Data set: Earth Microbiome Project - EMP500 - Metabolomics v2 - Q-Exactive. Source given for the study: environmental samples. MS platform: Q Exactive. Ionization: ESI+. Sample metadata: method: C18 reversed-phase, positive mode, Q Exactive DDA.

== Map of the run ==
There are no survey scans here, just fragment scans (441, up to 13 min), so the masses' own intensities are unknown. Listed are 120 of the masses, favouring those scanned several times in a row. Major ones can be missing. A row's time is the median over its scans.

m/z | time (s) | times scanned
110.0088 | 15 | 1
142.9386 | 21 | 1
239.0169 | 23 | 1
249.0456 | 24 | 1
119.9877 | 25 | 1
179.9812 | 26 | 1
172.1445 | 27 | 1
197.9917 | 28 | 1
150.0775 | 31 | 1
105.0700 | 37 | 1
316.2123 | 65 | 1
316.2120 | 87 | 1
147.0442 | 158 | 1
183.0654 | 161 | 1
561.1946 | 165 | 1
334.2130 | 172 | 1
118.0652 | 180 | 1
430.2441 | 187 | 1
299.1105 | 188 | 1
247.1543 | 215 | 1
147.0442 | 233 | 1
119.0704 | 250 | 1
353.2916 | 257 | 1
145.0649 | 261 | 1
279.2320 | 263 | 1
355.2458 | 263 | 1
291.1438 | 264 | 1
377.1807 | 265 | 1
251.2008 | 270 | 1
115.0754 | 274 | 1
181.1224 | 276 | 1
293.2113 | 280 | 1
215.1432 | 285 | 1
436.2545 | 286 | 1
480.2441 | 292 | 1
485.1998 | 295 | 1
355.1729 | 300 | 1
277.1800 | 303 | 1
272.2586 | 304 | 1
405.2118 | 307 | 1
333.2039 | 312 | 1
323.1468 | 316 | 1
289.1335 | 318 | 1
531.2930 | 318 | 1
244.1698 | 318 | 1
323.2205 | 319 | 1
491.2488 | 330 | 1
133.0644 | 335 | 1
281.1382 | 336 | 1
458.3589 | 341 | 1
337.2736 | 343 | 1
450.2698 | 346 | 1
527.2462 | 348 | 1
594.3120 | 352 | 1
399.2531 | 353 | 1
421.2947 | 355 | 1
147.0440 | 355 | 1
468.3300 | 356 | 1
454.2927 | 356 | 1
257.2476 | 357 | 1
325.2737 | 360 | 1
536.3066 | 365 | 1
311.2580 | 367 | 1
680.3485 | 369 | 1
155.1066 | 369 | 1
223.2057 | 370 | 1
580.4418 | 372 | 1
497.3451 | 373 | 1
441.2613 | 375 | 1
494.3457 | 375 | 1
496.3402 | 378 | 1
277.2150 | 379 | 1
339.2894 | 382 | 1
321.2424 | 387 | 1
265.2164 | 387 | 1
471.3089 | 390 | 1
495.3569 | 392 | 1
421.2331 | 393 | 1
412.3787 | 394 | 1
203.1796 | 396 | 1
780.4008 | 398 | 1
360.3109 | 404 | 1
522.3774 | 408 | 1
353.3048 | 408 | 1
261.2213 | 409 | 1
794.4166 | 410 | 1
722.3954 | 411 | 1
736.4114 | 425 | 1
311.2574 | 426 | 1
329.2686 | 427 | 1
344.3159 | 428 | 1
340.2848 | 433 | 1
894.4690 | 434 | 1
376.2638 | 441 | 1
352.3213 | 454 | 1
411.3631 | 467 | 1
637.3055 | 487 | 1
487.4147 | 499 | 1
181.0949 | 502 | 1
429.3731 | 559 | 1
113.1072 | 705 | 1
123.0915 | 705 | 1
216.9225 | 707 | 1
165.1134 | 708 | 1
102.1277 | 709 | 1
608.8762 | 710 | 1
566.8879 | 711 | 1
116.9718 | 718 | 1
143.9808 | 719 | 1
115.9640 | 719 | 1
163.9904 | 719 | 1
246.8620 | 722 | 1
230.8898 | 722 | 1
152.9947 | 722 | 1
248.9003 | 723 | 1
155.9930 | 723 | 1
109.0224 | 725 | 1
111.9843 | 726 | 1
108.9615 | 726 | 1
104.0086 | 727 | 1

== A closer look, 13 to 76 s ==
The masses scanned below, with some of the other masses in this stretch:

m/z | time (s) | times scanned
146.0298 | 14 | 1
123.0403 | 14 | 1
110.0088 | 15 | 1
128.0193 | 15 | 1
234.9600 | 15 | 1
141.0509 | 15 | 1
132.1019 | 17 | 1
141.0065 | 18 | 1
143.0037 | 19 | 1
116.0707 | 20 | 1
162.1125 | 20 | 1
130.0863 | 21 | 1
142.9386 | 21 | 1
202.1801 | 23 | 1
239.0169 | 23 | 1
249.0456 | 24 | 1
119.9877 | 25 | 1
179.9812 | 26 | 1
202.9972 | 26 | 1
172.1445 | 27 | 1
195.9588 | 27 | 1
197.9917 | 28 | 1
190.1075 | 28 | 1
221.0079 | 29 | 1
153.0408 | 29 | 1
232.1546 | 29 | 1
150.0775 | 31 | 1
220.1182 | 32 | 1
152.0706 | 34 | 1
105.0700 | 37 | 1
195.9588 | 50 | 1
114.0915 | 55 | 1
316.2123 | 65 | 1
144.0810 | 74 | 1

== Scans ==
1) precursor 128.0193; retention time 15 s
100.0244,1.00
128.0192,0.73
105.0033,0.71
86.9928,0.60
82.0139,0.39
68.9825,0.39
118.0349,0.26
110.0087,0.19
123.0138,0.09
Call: Likely magnesium adduct ion: MgC3H6NO3+. Estimated probability 0.73.

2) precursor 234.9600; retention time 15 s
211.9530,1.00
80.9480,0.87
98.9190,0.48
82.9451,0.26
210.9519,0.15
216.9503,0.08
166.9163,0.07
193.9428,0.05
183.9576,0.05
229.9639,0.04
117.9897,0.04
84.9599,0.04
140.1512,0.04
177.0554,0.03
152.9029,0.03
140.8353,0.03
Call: Likely inorganic or metal-containing ion. Estimated probability 0.80.

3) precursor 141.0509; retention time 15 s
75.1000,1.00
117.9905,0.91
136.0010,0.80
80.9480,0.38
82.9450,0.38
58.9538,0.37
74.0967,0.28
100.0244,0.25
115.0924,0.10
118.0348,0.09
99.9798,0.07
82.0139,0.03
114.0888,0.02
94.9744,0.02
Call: Likely magnesium adduct ion: MgC4H9N2O2+. This scan alone may not settle the call. Estimated probability 0.75.

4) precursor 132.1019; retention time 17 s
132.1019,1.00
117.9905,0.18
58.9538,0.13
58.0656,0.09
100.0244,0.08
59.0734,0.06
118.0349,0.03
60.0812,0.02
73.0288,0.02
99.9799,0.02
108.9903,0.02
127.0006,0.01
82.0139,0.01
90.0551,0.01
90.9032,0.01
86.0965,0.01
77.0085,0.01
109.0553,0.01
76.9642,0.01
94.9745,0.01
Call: Best ion formula, uncertain: C6H14NO2+.

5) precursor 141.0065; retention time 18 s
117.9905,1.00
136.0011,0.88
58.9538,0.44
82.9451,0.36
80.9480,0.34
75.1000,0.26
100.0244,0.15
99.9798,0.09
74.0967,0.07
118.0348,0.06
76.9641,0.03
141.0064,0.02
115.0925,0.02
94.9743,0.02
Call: Likely magnesium adduct ion: MgC4H6N2Cl+. Estimated probability 0.69.

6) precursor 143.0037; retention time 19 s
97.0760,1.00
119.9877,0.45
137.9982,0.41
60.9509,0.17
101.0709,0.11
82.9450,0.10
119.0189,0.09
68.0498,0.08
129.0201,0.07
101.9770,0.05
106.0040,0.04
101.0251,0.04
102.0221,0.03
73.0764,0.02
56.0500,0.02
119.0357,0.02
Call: No confident match or formula.

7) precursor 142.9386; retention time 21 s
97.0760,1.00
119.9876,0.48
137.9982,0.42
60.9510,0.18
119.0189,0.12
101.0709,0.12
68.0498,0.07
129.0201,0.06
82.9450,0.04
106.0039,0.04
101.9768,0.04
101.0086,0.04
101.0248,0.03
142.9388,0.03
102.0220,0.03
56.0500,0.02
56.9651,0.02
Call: Not annotated.

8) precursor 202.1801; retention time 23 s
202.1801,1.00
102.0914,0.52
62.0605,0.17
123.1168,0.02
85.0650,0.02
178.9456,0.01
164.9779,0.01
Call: Likely 4-Hydroxy-1-(2-hydroxyethyl)-2,2,6,6-tetramethylpiperidine, CC1(C)CC(O)CC(C)(C)N1CCO (C11H23NO2, [M+H]+). Estimated probability 0.78.
Ranked candidates for C11H23NO2 [M+H]+: 4-Hydroxy-1-(2-hydroxyethyl)-2,2,6,6-tetramethylpiperidine, CC1(C)CC(O)CC(C)(C)N1CCO: 0.78; 1-(2-hydroxyethyl)-2,2,5,6-tetramethylpiperidin-4-ol, CC1C(O)CC(C)(C)N(CCO)C1C: 0.04; 1-(2-hydroxyethyl)-2,2,5,5-tetramethylpiperidin-4-ol, CC1(C)CN(CCO)C(C)(C)CC1O: 0.04; none of these: 0.14
Peak assignments: 62.0605 C2H8NO+ (C9H16O lost); 102.0914 C5H12NO+ (C6H12O lost); 202.1801 C11H24NO2+ precursor

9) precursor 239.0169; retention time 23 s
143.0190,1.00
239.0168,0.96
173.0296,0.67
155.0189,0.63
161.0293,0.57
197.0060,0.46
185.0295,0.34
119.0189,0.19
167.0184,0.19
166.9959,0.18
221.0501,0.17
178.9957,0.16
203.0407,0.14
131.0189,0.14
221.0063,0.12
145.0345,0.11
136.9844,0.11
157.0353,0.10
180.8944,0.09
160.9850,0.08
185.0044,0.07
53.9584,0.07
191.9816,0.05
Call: Precursor loses H2O to 221.0063, HCl to 203.0407, C2H2O to 197.0060, C2H4O2 to 178.9957.

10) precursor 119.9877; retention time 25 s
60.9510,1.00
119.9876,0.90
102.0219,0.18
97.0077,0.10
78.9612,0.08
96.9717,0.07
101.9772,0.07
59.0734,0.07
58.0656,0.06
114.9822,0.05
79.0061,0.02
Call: Likely inorganic or metal-containing ion. Estimated probability 0.80.

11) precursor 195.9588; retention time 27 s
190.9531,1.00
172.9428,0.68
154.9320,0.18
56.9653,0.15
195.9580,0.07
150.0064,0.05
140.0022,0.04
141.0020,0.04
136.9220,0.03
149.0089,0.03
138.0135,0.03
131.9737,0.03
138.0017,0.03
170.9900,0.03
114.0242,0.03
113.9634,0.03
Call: Likely inorganic or metal-containing ion. Estimated probability 0.80.

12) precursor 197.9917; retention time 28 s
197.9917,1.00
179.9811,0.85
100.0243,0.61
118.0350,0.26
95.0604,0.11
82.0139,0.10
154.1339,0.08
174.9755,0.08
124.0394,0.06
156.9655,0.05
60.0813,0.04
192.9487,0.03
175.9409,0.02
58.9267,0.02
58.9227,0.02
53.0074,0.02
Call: Precursor loses H2O to 179.9811, SO3 to 118.0350.

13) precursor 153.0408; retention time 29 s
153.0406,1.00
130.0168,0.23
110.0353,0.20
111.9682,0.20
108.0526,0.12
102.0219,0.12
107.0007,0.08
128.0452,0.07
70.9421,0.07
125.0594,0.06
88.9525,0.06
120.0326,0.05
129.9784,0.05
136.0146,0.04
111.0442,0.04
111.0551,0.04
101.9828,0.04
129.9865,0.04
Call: Best ion formula, uncertain: C5H5N4O2+.

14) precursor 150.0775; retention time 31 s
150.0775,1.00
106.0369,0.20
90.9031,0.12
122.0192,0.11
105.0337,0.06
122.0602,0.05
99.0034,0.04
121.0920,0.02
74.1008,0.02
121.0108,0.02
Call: Composition C6H8N5+; not identified further. This scan alone may not settle the call.

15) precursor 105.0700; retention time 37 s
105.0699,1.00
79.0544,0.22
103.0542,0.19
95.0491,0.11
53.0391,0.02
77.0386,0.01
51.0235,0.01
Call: Composition C8H9+; not identified further.

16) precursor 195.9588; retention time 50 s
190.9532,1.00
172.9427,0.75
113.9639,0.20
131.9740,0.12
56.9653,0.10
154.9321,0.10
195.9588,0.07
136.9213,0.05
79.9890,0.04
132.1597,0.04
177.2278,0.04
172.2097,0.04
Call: Likely inorganic or metal-containing ion. Estimated probability 0.80.

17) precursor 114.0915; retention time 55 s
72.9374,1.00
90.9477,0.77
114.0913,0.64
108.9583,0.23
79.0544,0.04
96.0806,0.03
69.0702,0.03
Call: Best ion formula, uncertain: C6H12NO+. Some main peaks are unassigned, so the spectrum may be mixed.

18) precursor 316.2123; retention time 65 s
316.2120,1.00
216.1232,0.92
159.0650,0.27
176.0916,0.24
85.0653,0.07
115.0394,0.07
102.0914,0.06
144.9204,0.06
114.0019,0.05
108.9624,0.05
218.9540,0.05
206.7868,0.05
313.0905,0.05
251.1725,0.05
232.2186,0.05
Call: Tentatively COC(=O)CCC(=O)OCCN1C(C)(C)CC(O)CC1(C)C (C16H29NO5, [M+H]+). Estimated probability 0.63.
Ranked candidates for C16H29NO5 [M+H]+: COC(=O)CCC(=O)OCCN1C(C)(C)CC(O)CC1(C)C: 0.63; C=C(CC(=O)OC)OOCCN1C(C)(C)CC(O)CC1(C)C: 0.06; COC(=O)CCC(=O)OCCN1C(C)(C)CCC(O)C1(C)C: 0.03; none of these: 0.28
Peak assignments: 85.0653 C5H9O+; 102.0914 C5H12NO+; 115.0394 C5H7O3+; 159.0650 C7H11O4+ (C9H19NO lost); 176.0916 C7H14NO4+ (C9H16O lost); 216.1232 C10H18NO4+ (C6H12O lost); 316.2120 C16H30NO5+ precursor

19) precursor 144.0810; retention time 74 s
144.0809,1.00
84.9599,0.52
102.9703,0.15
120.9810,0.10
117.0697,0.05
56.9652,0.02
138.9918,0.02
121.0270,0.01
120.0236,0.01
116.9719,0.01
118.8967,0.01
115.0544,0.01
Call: Best ion formula, uncertain: C10H10N+.

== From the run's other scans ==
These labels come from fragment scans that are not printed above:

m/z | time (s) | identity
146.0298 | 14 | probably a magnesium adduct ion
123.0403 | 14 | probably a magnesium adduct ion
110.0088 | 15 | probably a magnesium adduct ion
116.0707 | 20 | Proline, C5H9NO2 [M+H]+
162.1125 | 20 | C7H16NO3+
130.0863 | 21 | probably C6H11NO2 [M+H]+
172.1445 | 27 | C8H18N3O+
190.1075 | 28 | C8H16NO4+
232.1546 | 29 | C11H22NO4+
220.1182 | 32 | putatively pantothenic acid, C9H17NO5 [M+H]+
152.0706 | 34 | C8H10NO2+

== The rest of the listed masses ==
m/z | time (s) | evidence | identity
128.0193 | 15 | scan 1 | probably a magnesium adduct ion
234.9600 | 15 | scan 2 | probably an inorganic or metal-containing ion
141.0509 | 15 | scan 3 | probably a magnesium adduct ion
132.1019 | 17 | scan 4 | tentatively C6H14NO2+
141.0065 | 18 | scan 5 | probably a magnesium adduct ion
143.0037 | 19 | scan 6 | unknown
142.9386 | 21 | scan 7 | unknown
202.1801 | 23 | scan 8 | likely 4-Hydroxy-1-(2-hydroxyethyl)-2,2,6,6-tetramethylpiperidine, C11H23NO2 [M+H]+, usually a lab contaminant
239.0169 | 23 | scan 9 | unknown
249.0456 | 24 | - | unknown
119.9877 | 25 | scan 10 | probably an inorganic or metal-containing ion
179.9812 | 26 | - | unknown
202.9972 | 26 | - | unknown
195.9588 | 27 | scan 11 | probably an inorganic or metal-containing ion
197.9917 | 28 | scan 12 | unknown
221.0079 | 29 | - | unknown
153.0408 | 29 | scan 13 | tentatively C5H5N4O2+
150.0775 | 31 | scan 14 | probably C6H8N5+
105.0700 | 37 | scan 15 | probably C8H9+
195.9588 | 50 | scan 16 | probably an inorganic or metal-containing ion
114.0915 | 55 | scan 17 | tentatively C6H12NO+ (the spectrum may be mixed)
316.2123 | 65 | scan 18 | tentatively COC(=O)CCC(=O)OCCN1C(C)(C)CC(O)CC1(C)C, C16H29NO5 [M+H]+, usually a lab contaminant
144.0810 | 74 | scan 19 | tentatively C10H10N+